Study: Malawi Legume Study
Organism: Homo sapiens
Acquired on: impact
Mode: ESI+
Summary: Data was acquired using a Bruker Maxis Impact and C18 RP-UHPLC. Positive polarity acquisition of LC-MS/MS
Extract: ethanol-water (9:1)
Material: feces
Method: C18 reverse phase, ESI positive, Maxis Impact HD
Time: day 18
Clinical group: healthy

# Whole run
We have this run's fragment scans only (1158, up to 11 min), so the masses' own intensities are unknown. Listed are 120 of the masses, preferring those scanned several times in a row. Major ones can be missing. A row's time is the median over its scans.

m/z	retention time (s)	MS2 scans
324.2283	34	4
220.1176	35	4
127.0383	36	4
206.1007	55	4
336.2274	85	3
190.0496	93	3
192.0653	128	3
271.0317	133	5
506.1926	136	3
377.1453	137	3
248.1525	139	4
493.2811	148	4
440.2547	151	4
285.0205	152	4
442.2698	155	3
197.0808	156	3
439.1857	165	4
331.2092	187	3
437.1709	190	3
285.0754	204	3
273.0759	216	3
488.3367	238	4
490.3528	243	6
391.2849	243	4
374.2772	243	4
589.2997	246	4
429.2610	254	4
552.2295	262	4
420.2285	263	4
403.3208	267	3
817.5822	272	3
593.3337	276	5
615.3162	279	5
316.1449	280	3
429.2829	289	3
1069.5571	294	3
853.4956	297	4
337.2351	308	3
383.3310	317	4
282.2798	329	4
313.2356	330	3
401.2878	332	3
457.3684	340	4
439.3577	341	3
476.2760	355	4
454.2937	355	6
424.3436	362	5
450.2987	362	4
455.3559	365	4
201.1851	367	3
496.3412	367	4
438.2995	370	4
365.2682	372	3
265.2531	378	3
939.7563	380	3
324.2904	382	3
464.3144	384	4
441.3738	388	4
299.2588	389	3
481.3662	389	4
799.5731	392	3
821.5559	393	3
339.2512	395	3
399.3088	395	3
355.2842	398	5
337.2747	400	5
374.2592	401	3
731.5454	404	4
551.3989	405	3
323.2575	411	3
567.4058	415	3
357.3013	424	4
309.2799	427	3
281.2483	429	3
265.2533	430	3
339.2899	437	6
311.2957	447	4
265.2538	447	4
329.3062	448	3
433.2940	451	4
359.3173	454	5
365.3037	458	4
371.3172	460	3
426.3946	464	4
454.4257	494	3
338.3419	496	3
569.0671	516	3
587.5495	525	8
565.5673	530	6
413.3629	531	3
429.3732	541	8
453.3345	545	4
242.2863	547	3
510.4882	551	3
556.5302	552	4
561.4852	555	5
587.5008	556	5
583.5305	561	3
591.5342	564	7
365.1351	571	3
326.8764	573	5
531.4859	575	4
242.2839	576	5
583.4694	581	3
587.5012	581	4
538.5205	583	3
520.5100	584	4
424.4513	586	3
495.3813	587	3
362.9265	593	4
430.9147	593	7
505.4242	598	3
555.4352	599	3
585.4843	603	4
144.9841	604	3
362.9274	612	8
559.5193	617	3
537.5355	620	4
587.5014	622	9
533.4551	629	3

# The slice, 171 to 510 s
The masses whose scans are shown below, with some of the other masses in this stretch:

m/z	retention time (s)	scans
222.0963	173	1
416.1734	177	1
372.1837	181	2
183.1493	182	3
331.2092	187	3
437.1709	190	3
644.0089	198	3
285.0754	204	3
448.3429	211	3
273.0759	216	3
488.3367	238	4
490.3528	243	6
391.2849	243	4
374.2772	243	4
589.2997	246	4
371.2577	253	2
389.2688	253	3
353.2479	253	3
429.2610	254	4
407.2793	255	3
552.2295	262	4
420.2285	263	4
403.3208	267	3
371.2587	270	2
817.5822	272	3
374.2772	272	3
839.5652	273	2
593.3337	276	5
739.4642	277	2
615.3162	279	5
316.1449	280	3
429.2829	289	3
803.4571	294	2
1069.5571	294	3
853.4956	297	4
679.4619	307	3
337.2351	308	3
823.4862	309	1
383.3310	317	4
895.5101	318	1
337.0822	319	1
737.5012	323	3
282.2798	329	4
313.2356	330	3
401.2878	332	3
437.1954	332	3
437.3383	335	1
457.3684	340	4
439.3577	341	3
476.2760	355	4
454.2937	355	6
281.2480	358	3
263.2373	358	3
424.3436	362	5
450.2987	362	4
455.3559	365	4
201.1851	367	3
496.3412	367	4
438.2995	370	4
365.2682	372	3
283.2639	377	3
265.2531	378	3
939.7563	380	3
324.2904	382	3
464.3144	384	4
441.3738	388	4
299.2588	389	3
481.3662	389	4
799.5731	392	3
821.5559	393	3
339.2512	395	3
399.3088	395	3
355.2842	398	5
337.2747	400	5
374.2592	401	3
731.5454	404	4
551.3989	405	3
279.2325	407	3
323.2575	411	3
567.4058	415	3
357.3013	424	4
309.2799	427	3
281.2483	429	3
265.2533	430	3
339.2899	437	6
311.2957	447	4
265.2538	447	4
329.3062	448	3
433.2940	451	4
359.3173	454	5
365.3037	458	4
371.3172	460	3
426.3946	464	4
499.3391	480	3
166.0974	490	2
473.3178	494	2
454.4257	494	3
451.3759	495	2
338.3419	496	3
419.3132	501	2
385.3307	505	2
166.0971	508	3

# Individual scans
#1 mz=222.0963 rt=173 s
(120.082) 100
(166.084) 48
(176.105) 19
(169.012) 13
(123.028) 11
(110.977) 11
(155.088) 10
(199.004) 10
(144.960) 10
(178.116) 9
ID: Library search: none. Formula candidates: C8H16NO6+, score 0.25. Fragments with one fitting formula: 120.082 C8H10N+. Often a marker: 120.082 (phenylalanine immonium); isomers are possible.

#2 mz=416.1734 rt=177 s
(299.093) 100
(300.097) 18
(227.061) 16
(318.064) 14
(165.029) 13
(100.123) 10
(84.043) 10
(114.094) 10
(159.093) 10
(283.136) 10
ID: Tentative composition C20H23FN5O4+.
Fragment ions:
84.043 C4H6NO+
159.093 C7H12FN2O+
318.064 C13H9FN5O4+ loss of C7H14

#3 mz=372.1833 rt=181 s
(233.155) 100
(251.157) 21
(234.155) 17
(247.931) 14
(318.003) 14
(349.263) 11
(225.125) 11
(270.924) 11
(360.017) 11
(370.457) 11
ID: Likely formula C18H29NO5S ([M+H]+, ion C18H30NO5S+). A better scan would help confirm this.
Fragment ions:
233.155 C15H21O2+ loss of C3H9NO3S

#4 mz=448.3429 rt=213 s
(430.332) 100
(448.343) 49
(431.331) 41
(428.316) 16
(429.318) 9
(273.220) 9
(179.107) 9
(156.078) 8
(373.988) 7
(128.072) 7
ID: Composition C27H46NO4+; not identified further.
Fragment ions:
128.072 C6H10NO2+
179.107 C11H15O2+
273.220 C19H29O+ loss of C8H17NO3
430.332 C27H44NO3+ loss of H2O
448.343 C27H46NO4+ precursor

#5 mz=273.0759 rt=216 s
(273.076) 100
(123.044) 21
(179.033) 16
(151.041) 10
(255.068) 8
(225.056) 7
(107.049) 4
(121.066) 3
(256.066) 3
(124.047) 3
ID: Composition C15H13O5+; not identified further.
Ranked candidates for C15H12O5 [M+H]+:
BIDD:ER0071, O=C1c2c(O)cc(O)cc2OCC1c1ccc(O)cc1 (0.21)
6-Hydroxydihydrodaidzein, O=C1c2cc(O)c(O)cc2OCC1c1ccc(O)cc1 (0.05)
3-(2,5-dihydroxyphenyl)-7-hydroxy-3,4-dihydrochromen-2-one, O=C1Oc2cc(O)ccc2CC1c1cc(O)ccc1O (0.05)
not listed (0.69)
Fragment ions:
107.049 C7H7O+ loss of C8H6O4
123.044 C7H7O2+ loss of C8H6O3
179.033 C9H7O4+ loss of C6H6O
225.056 C14H9O3+ loss of CH4O2
273.076 C15H13O5+ precursor

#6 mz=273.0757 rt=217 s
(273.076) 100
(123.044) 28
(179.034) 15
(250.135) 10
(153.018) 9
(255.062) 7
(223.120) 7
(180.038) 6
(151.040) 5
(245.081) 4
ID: Likely formula C15H12O5 ([M+H]+, ion C15H13O5+).
Ranked candidates for C15H12O5 [M+H]+:
6-Hydroxydihydrodaidzein, O=C1c2cc(O)c(O)cc2OCC1c1ccc(O)cc1 (0.19)
not listed (0.81)
Fragment ions:
123.044 C7H7O2+ loss of C8H6O3
151.040 C8H7O3+ loss of C7H6O2
153.018 C7H5O4+ loss of C8H8O
179.034 C9H7O4+ loss of C6H6O
245.081 C14H13O4+ loss of CO
273.076 C15H13O5+ precursor

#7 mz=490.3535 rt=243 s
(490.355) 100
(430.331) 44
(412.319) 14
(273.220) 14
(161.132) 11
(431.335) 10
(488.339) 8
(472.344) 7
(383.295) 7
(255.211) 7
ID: Likely formula C29H47NO5 ([M+H]+, ion C29H48NO5+). Likely class: Steroids and steroid derivatives.
Ranked candidates for C29H47NO5 [M+H]+:
CC(=O)OC1CC(CO)CNC12OC1CC3C4CCC5CC(O)CCC5(C)C4CCC3(C)C1C2C (in silico) (0.15)
CC(=O)OC1CCC2(C)C(CCC3C2CCC2(C)C3CC3OC4(NCC(CO)CC4O)C(C)C32)C1 (in silico) (0.03)
not listed (0.82)
Fragment ions:
161.132 C12H17+
255.211 C19H27+
273.220 C19H29O+
383.295 C26H39O2+ loss of C3H9NO3
412.319 C27H42NO2+ loss of C2H6O3
430.331 C27H44NO3+ loss of C2H4O2
472.344 C29H46NO4+ loss of H2O
490.355 C29H48NO5+ precursor

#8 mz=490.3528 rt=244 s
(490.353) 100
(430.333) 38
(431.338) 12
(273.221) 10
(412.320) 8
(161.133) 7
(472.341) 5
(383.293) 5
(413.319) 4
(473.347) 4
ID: Likely formula C29H47NO5 ([M+H]+, ion C29H48NO5+). Likely class: Steroids and steroid derivatives.
Ranked candidates for C29H47NO5 [M+H]+:
CC(=O)OC1CC(CO)CNC12OC1CC3C4CCC5CC(O)CCC5(C)C4CCC3(C)C1C2C (in silico) (0.15)
CC(=O)OC1CCC2(C)C(CCC3C2CCC2(C)C3CC3OC4(NCC(CO)CC4O)C(C)C32)C1 (in silico) (0.03)
not listed (0.82)
Fragment ions:
161.133 C12H17+
273.221 C19H29O+
383.293 C26H39O2+ loss of C3H9NO3
412.320 C27H42NO2+ loss of C2H6O3
430.333 C27H44NO3+ loss of C2H4O2
472.341 C29H46NO4+ loss of H2O
490.353 C29H48NO5+ precursor

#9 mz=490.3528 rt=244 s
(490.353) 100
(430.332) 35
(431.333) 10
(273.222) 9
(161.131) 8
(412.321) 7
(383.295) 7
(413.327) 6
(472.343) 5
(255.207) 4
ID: Likely formula C29H47NO5 ([M+H]+, ion C29H48NO5+). Likely class: Steroids and steroid derivatives.
Ranked candidates for C29H47NO5 [M+H]+:
CC(=O)OC1CC(CO)CNC12OC1CC3C4CCC5CC(O)CCC5(C)C4CCC3(C)C1C2C (in silico) (0.15)
CC(=O)OC1CCC2(C)C(CCC3C2CCC2(C)C3CC3OC4(NCC(CO)CC4O)C(C)C32)C1 (in silico) (0.03)
not listed (0.82)
Fragment ions:
273.222 C19H29O+
383.295 C26H39O2+ loss of C3H9NO3
412.321 C27H42NO2+ loss of C2H6O3
413.327 C24H45O5+ loss of C5H3N
430.332 C27H44NO3+ loss of C2H4O2
472.343 C29H46NO4+ loss of H2O
490.353 C29H48NO5+ precursor

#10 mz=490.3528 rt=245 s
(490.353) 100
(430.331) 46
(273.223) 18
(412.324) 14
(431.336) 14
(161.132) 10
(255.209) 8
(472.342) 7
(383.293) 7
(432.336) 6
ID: Likely formula C29H47NO5 ([M+H]+, ion C29H48NO5+). Likely class: Steroids and steroid derivatives.
Ranked candidates for C29H47NO5 [M+H]+:
CC(=O)OC1CC(CO)CNC12OC1CC3C4CCC5CC(O)CCC5(C)C4CCC3(C)C1C2C (in silico) (0.15)
CC(=O)OC1CCC2(C)C(CCC3C2CCC2(C)C3CC3OC4(NCC(CO)CC4O)C(C)C32)C1 (in silico) (0.03)
not listed (0.82)
Fragment ions:
161.132 C12H17+
255.209 C19H27+
273.223 C19H29O+
383.293 C26H39O2+ loss of C3H9NO3
430.331 C27H44NO3+ loss of C2H4O2
472.342 C29H46NO4+ loss of H2O
490.353 C29H48NO5+ precursor

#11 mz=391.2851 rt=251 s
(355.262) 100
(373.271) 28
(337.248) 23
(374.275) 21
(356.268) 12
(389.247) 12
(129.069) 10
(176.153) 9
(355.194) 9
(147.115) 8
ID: Composition C24H39O4+; not identified further.
Fragment ions:
129.069 C10H9+
147.115 C11H15+
355.262 C24H35O2+ loss of 2 H2O
373.271 C24H37O3+ loss of H2O

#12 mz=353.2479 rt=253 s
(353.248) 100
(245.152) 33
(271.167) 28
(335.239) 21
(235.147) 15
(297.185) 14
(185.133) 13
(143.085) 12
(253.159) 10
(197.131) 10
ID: Composition C24H33O2+; not identified further. Likely class: Steroids and steroid derivatives. Possibly formed in the source.
Fragment ions:
143.085 C11H11+
185.133 C14H17+ loss of C10H16O2
197.131 C15H17+ loss of C9H16O2
235.147 C18H19+ loss of C6H14O2
245.152 C16H21O2+ loss of C8H12
253.159 C18H21O+ loss of C6H12O
271.167 C18H23O2+ loss of C6H10
297.185 C20H25O2+ loss of C4H8
335.239 C24H31O+ loss of H2O
353.248 C24H33O2+ precursor

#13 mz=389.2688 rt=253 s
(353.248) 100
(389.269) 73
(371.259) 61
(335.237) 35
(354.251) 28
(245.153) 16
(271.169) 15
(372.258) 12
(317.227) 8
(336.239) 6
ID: Composition C24H37O4+; not identified further. Likely class: Steroids and steroid derivatives.
Fragment ions:
245.153 C16H21O2+ loss of C8H16O2
271.169 C18H23O2+ loss of C6H14O2
317.227 C24H29+
335.237 C24H31O+ loss of 3 H2O
353.248 C24H33O2+ loss of 2 H2O
371.259 C24H35O3+ loss of H2O
389.269 C24H37O4+ precursor

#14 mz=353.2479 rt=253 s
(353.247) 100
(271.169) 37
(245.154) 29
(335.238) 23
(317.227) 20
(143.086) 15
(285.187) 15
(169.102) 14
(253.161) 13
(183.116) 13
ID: Composition C24H33O2+; not identified further. Possibly formed in the source.
Fragment ions:
143.086 C11H11+
169.102 C13H13+ loss of C11H20O2
183.116 C14H15+ loss of C10H18O2
245.154 C16H21O2+ loss of C8H12
271.169 C18H23O2+ loss of C6H10
317.227 C24H29+ loss of 2 H2O
335.238 C24H31O+ loss of H2O
353.247 C24H33O2+ precursor

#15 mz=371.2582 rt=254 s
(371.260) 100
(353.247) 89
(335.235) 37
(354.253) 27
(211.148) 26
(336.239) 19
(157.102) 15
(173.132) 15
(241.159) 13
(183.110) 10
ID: Composition C24H35O3+; not identified further.
Fragment ions:
157.102 C12H13+
173.132 C13H17+ loss of C11H18O3
211.148 C16H19+ loss of C8H16O3
241.159 C17H21O+ loss of C7H14O2
335.235 C24H31O+ loss of 2 H2O
353.247 C24H33O2+ loss of H2O
371.260 C24H35O3+ precursor

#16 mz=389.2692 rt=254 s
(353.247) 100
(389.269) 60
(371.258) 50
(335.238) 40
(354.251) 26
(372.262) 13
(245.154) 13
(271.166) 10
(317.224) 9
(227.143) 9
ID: Composition C24H37O4+; not identified further.
Fragment ions:
227.143 C16H19O+ loss of C8H18O3
245.154 C16H21O2+ loss of C8H16O2
317.224 C24H29+
335.238 C24H31O+ loss of 3 H2O
353.247 C24H33O2+ loss of 2 H2O
371.258 C24H35O3+ loss of H2O
389.269 C24H37O4+ precursor

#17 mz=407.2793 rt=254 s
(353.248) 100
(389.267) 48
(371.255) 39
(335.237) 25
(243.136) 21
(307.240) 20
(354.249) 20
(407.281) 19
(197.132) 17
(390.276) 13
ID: Tentative: 3-alpha-7-beta-12-keto (C24H38O5, [M+H]+), CC(CCC(=O)O)C1CCC2C3C(O)CC4CC(O)CCC4(C)C3CC(=O)C12C, or a close isomer.
Fragment ions:
197.132 C15H17+
307.240 C23H31+
335.237 C24H31O+
353.248 C24H33O2+ loss of 3 H2O
371.255 C24H35O3+ loss of 2 H2O
389.267 C24H37O4+ loss of H2O
407.281 C24H39O5+ precursor

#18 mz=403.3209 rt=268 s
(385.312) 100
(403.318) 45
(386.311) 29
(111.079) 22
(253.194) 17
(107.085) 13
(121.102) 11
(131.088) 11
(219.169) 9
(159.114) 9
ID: Composition C26H43O3+; not identified further.
Fragment ions:
107.085 C8H11+
121.102 C9H13+
385.312 C26H41O2+ loss of H2O
403.318 C26H43O3+ precursor

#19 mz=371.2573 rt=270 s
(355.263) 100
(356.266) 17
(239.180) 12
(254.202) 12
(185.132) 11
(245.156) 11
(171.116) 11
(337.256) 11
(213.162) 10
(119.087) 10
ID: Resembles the [M+H-2H2O]+ spectrum of cholic acid (CC(CCC(=O)O)C1CCC2C3C(O)CC4CC(O)CCC4(C)C3CC(O)C12C, m/z 373.2737); the precursor differs by -H2. Ion formula C24H35O3+. The formula is firmer than the structure.
Fragment ions:
171.116 C13H15+
185.132 C14H17+ loss of C10H18O3
213.162 C16H21+ loss of C8H14O3
239.180 C18H23+ loss of C6H12O3

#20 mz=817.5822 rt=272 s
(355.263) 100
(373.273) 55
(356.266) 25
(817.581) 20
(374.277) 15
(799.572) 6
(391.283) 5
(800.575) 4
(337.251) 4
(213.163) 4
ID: Composition C48H81O10+; not identified further. Likely class: Steroids and steroid derivatives.
Fragment ions:
337.251 C24H33O+
355.263 C24H35O2+
373.273 C24H37O3+
391.283 C24H39O4+
799.572 C48H79O9+ loss of H2O
817.581 C48H81O10+ precursor

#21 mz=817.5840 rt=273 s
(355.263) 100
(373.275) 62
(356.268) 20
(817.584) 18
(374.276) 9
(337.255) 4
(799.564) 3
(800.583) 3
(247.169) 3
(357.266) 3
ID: Composition C48H81O10+; not identified further. Likely class: Steroids and steroid derivatives.
Fragment ions:
337.255 C24H33O+
355.263 C24H35O2+
373.275 C24H37O3+
817.584 C48H81O10+ precursor

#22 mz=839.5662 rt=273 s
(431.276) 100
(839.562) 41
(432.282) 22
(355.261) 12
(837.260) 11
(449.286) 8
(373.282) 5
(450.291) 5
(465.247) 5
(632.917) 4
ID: Composition C48H80NaO10+; not identified further. Likely class: Steroids and steroid derivatives.

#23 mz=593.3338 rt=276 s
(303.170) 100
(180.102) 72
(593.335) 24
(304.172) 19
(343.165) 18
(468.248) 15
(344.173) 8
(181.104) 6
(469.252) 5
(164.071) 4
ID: Likely formula C33H44N4O6 ([M+H]+, ion C33H45N4O6+). Likely class: Tetrapyrroles and derivatives.
Ranked candidates for C33H44N4O6 [M+H]+:
Urobilinogen, CCC1=C(C)C(Cc2[nH]c(Cc3[nH]c(CC4NC(=O)C(C)=C4CC)c(C)c3CCC(=O)O)c(CCC(=O)O)c2C)NC1=O (0.47)
CCC1=C(C)C(Cc2[nH]c(Cc3[nH]c(CC4NC(=O)C(CC)=C4C)c(C)c3CCC(=O)O)c(CCC(=O)O)c2C)NC1=O (0.14)
not listed (0.39)
Fragment ions:
164.071 C9H10NO2+
180.102 C10H14NO2+
303.170 C17H23N2O3+
343.165 C19H23N2O4+
468.248 C26H34N3O5+ loss of C7H11NO
593.335 C33H45N4O6+ precursor

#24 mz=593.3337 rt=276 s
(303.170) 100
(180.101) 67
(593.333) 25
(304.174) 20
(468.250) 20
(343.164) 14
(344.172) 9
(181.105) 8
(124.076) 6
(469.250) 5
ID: Likely formula C33H44N4O6 ([M+H]+, ion C33H45N4O6+). Likely class: Tetrapyrroles and derivatives.
Ranked candidates for C33H44N4O6 [M+H]+:
Urobilinogen, CCC1=C(C)C(Cc2[nH]c(Cc3[nH]c(CC4NC(=O)C(C)=C4CC)c(C)c3CCC(=O)O)c(CCC(=O)O)c2C)NC1=O (0.47)
CCC1=C(C)C(Cc2[nH]c(Cc3[nH]c(CC4NC(=O)C(CC)=C4C)c(C)c3CCC(=O)O)c(CCC(=O)O)c2C)NC1=O (0.14)
not listed (0.39)
Fragment ions:
124.076 C7H10NO+
180.101 C10H14NO2+
303.170 C17H23N2O3+
343.164 C19H23N2O4+
469.250 C30H33N2O3+
593.333 C33H45N4O6+ precursor

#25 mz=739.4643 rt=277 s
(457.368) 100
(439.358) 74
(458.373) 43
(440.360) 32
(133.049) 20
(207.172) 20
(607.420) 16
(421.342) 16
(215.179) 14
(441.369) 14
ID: Likely formula C40H66O12 ([M+H]+, ion C40H67O12+).
Fragment ions:
133.049 C5H9O4+
207.172 C14H23O+
215.179 C16H23+
439.358 C30H47O2+
441.369 C30H49O2+
457.368 C30H49O3+
607.420 C35H59O8+ loss of C5H8O4

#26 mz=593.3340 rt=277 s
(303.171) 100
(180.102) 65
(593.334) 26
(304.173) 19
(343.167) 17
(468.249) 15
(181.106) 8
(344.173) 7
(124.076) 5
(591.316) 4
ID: Likely formula C33H44N4O6 ([M+H]+, ion C33H45N4O6+). Likely class: Tetrapyrroles and derivatives.
Ranked candidates for C33H44N4O6 [M+H]+:
Urobilinogen, CCC1=C(C)C(Cc2[nH]c(Cc3[nH]c(CC4NC(=O)C(C)=C4CC)c(C)c3CCC(=O)O)c(CCC(=O)O)c2C)NC1=O (0.47)
CCC1=C(C)C(Cc2[nH]c(Cc3[nH]c(CC4NC(=O)C(CC)=C4C)c(C)c3CCC(=O)O)c(CCC(=O)O)c2C)NC1=O (0.14)
not listed (0.39)
Fragment ions:
124.076 C7H10NO+
180.102 C10H14NO2+
303.171 C17H23N2O3+
593.334 C33H45N4O6+ precursor

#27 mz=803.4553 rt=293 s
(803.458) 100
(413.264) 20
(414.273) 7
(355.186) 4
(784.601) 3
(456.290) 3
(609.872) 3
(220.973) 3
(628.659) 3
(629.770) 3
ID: Tentative composition C42H68NaO13+.
Ranked candidates for C42H68O13 [M+Na]+:
Saikosaponin A, CC1OC(OC2CCC3(C)C(CCC4(C)C3C=CC35OCC6(CCC(C)(C)CC63)C(O)CC45C)C2(C)CO)C(O)C(OC2OC(CO)C(O)C(O)C2O)C1O (0.28)
CC1(C)CCC2(C(=O)OC3OC(CO)C(O)C(O)C3O)CCC3(C)C(=CCC4C5(C)CCC(OC6OC(CO)C(O)C(O)C6O)C(C)(C)C5CCC43C)C2C1 (0.14)
C=C(C)C1CCC2(C(=O)OC3OC(CO)C(O)C(O)C3O)CCC3(C)C(CCC4C5(C)CCC(OC6OC(CO)C(O)C(O)C6O)C(C)(C)C5CCC43C)C12 (0.03)
not listed (0.55)
Fragment ions:
355.186 C20H28NaO4+
413.264 C24H38NaO4+
803.458 C42H68NaO13+ precursor

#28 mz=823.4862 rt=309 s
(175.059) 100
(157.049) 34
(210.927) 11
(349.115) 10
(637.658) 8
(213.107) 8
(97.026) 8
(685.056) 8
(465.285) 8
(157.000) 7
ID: Tentative composition C44H71O14+.
Fragment ions:
157.049 C7H9O4+
175.059 C7H11O5+
349.115 C14H21O10+
465.285 C26H41O7+

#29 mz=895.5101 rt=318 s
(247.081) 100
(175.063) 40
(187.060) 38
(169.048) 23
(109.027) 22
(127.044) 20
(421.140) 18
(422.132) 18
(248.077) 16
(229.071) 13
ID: Tentative composition C47H75O16+.
Fragment ions:
109.027 C6H5O2+
169.048 C8H9O4+
187.060 C8H11O5+
229.071 C10H13O6+
247.081 C10H15O7+
421.140 C28H21O4+

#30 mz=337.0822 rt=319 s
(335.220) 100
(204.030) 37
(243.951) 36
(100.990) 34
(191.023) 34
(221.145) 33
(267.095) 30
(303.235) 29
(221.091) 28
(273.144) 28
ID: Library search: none. No confident formula. Precursor loses C6H10O4 to 191.023.

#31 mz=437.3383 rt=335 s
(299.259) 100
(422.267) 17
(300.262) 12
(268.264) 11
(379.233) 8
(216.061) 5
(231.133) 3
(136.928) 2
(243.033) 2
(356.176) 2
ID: Tentative composition C25H45N2O4+. This ion alone may not settle the call.
Fragment ions:
268.264 C17H34NO+ loss of C8H11NO3
299.259 C18H35O3+ loss of C7H10N2O

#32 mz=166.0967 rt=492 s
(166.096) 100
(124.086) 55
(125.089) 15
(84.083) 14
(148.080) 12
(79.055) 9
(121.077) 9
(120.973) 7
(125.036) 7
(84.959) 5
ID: Likely formula C8H11N3O ([M+H]+, ion C8H12N3O+). A better scan would help confirm this.
Fragment ions:
79.055 C6H7+ loss of C2H5N3O
124.086 C6H10N3+ loss of C2H2O
166.096 C8H12N3O+ precursor

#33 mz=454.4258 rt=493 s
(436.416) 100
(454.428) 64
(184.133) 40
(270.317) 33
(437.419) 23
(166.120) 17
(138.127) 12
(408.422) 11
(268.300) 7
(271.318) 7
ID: Tentatively 10-(octadecylamino)-10-oxodecanoic acid, CCCCCCCCCCCCCCCCCCNC(=O)CCCCCCCCC(=O)O or a related isomer (C28H55NO3, [M+H]+). Likely class: Fatty Acyls.
Fragment ions:
138.127 C9H16N+
184.133 C10H18NO2+
268.300 C18H38N+ loss of C10H18O3
270.317 C18H40N+ loss of C10H16O3
408.422 C27H54NO+ loss of CH2O2
436.416 C28H54NO2+ loss of H2O
454.428 C28H56NO3+ precursor

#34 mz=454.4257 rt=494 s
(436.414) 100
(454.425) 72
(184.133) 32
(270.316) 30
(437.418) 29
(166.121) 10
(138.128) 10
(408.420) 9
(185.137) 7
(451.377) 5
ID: Tentatively 10-(octadecylamino)-10-oxodecanoic acid, CCCCCCCCCCCCCCCCCCNC(=O)CCCCCCCCC(=O)O or a related isomer (C28H55NO3, [M+H]+). Likely class: Fatty Acyls.
Fragment ions:
138.128 C9H16N+
184.133 C10H18NO2+
270.316 C18H40N+ loss of C10H16O3
408.420 C27H54NO+ loss of CH2O2
436.414 C28H54NO2+ loss of H2O
454.425 C28H56NO3+ precursor

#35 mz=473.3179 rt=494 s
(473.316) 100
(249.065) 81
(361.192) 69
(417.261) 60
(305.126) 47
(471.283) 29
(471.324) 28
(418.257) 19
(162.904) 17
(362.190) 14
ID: Tentative composition C29H46O3P+. A better scan would help confirm this. Much of the strong signal is not assigned to this ion.

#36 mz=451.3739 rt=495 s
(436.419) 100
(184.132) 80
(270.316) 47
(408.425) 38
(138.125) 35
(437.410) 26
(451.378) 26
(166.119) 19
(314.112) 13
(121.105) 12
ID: Tentative composition C26H52NaO4+. This ion alone may not settle the call. Much of the strong signal is not assigned to this ion.

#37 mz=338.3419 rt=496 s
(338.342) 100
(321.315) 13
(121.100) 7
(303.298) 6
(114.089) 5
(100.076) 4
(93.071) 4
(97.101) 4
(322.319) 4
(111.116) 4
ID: Tentatively the lipid FA 22:1 amide (C22H43NO, [M+H]+).
Fragment ions:
93.071 C7H9+
97.101 C7H13+
100.076 C5H10NO+
111.116 C8H15+
121.100 C9H13+
321.315 C22H41O+ loss of NH3
338.342 C22H44NO+ precursor

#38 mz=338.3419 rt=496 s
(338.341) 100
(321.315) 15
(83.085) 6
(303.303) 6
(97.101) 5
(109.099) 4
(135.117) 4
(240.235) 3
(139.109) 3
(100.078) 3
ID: Likely formula C22H43NO ([M+H]+, ion C22H44NO+).
Fragment ions:
83.085 C6H11+
97.101 C7H13+
135.117 C10H15+
303.303 C22H39+ loss of H2O + NH3
321.315 C22H41O+ loss of NH3
338.341 C22H44NO+ precursor

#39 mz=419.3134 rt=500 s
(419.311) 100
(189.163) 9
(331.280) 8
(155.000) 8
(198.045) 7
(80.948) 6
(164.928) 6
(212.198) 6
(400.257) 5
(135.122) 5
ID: Tentative composition C26H43O4+. A better scan would help confirm this.

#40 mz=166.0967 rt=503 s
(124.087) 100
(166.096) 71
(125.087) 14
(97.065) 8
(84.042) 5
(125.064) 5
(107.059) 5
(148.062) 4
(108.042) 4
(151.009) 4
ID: Likely formula C8H11N3O ([M+H]+, ion C8H12N3O+). A better scan would help confirm this.
Ranked candidates for C8H11N3O [M+H]+:
N-(2,5-dimethylpyrimidin-4-yl)acetamide, CC(=O)Nc1nc(C)ncc1C (in silico) (0.06)
N-(2,6-dimethylpyrimidin-4-yl)acetamide, CC(=O)Nc1cc(C)nc(C)n1 (in silico) (0.04)
N-(4,6-dimethylpyrimidin-2-yl)acetamide, CC(=O)Nc1nc(C)cc(C)n1 (0.04)
not listed (0.86)
Fragment ions:
97.065 C6H9O+ loss of C2H3N3
124.087 C6H10N3+ loss of C2H2O
166.096 C8H12N3O+ precursor

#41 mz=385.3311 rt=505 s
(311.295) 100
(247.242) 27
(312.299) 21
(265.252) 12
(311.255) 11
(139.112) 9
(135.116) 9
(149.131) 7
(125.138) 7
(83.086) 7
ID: Likely formula C23H44O4 ([M+H]+, ion C23H45O4+).
Fragment ions:
83.086 C6H11+
135.116 C10H15+
139.112 C9H15O+
149.131 C11H17+
265.252 C18H33O+ loss of C5H12O3
311.255 C19H35O3+ loss of C4H10O
311.295 C20H39O2+ loss of C3H6O2

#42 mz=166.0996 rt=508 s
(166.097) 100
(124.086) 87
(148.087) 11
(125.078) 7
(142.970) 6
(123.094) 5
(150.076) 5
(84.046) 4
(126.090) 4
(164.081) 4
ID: Likely formula C8H11N3O ([M+H]+, ion C8H12N3O+).
Ranked candidates for C8H11N3O [M+H]+:
CC(=O)Nc1ccc(C)c(N)n1 (in silico) (0.05)
CC(=O)Nc1nc(N)ccc1C (in silico) (0.05)
not listed (0.90)
Fragment ions:
124.086 C6H10N3+ loss of C2H2O
148.087 C8H10N3+ loss of H2O
166.097 C8H12N3O+ precursor

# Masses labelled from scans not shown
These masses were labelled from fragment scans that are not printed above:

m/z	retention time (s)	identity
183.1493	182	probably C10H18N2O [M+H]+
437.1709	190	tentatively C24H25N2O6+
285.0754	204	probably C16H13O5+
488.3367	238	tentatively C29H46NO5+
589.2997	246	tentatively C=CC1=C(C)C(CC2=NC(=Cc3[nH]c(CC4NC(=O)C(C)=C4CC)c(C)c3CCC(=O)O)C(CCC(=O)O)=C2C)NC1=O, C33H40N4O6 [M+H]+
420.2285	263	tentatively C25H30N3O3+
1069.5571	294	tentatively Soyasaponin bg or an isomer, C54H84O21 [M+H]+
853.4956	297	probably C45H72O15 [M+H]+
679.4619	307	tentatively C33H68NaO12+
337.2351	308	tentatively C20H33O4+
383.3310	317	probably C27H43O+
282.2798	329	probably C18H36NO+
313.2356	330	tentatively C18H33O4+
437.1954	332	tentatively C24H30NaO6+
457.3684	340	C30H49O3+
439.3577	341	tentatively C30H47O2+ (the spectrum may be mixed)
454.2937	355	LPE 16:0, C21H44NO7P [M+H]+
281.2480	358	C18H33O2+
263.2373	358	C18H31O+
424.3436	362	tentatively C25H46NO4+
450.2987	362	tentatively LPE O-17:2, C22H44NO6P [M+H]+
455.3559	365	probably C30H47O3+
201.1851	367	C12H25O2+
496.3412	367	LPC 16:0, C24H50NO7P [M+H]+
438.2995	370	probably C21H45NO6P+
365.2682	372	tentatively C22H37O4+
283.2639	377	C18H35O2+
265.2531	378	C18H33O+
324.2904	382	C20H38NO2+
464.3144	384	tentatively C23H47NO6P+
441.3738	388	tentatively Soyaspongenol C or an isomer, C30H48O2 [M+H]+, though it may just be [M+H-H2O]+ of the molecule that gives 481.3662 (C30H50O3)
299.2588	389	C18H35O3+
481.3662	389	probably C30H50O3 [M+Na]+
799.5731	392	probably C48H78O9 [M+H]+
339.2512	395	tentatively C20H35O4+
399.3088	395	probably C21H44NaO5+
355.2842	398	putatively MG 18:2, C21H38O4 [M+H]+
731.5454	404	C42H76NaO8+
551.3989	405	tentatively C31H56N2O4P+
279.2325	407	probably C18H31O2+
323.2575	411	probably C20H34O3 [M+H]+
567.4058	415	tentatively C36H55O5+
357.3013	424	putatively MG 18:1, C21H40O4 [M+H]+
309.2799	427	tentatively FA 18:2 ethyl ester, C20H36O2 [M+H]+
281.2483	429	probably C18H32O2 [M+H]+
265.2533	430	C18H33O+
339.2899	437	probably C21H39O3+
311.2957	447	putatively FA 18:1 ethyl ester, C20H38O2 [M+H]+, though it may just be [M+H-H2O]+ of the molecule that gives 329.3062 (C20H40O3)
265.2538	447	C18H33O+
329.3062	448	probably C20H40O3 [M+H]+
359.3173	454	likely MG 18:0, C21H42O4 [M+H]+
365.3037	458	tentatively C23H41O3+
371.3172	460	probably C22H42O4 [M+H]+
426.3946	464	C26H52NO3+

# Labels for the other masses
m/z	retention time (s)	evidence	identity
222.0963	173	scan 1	unassigned
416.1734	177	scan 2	tentatively C20H23FN5O4+
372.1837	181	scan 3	probably C18H29NO5S [M+H]+
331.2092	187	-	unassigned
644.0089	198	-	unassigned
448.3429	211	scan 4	C27H46NO4+
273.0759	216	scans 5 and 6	probably C15H12O5 [M+H]+
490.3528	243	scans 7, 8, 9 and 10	probably C29H47NO5 [M+H]+
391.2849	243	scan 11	C24H39O4+
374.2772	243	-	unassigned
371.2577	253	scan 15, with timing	probably [M+H-2H2O]+ of the molecule that gives 407.2793 (tentatively 3-alpha-7-beta-12-keto or an isomer)
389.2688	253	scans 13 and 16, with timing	probably [M+H-H2O]+ of the molecule that gives 407.2793 (tentatively 3-alpha-7-beta-12-keto or an isomer)
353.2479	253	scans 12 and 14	C24H33O2+
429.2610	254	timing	probably [M+Na]+ of the molecule that gives 407.2793 (tentatively 3-alpha-7-beta-12-keto or an isomer)
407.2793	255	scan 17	tentatively 3-alpha-7-beta-12-keto or an isomer, C24H38O5 [M+H]+
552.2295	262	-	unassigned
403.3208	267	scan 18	C26H43O3+
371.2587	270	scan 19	C24H35O3+
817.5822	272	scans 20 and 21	C48H81O10+
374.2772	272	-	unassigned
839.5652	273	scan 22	C48H80NaO10+
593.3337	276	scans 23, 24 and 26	probably C33H44N4O6 [M+H]+
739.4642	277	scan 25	probably C40H66O12 [M+H]+
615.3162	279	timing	probably [M+Na]+ of the molecule that gives 593.3337 (C33H44N4O6)
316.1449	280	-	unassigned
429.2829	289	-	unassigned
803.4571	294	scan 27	tentatively C42H68NaO13+
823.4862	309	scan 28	tentatively C44H71O14+
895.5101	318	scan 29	tentatively C47H75O16+
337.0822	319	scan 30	unassigned
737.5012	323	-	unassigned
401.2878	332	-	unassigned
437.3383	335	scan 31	tentatively C25H45N2O4+
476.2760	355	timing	probably [M+Na]+ of the molecule that gives 454.2937 (LPE 16:0)
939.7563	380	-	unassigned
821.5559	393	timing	probably [M+Na]+ of the molecule that gives 799.5731 (C48H78O9)
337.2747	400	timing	probably [M+H-H2O]+ of the molecule that gives 355.2842 (putatively MG 18:2)
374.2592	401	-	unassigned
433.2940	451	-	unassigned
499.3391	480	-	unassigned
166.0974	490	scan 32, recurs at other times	probably C8H11N3O [M+H]+ (perhaps background, or a peak's tail)
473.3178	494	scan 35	tentatively C29H46O3P+ (the spectrum may be mixed)
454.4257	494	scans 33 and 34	tentatively 10-(octadecylamino)-10-oxodecanoic acid or an isomer, C28H55NO3 [M+H]+, usually a lab contaminant
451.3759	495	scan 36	tentatively C26H52NaO4+ (the spectrum may be mixed)
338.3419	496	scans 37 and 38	tentatively FA 22:1 amide, C22H43NO [M+H]+, usually a lab contaminant
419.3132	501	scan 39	tentatively C26H43O4+
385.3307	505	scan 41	probably C23H44O4 [M+H]+
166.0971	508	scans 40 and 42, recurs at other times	probably C8H11N3O [M+H]+ (perhaps background, or a peak's tail)

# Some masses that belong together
- At 255 s, 4 masses probably come from one molecule, tentatively 3-alpha-7-beta-12-keto or an isomer (C24H38O5): 407.2793 [M+H]+, 429.2610 [M+Na]+, 389.2688 [M+H-H2O]+ and 371.2577 [M+H-2H2O]+.
- At 276 s, 2 masses probably come from one molecule, C33H44N4O6: 593.3337 [M+H]+ and 615.3162 [M+Na]+.
- At 355 s, 2 masses probably come from one molecule, LPE 16:0 (C21H44NO7P): 454.2937 [M+H]+ and 476.2760 [M+Na]+.
- At 392 s, 2 masses probably come from one molecule, C48H78O9: 799.5731 [M+H]+ and 821.5559 [M+Na]+.
- At 398 s, 2 masses probably come from one molecule, putatively MG 18:2 (C21H38O4): 355.2842 [M+H]+ and 337.2747 [M+H-H2O]+.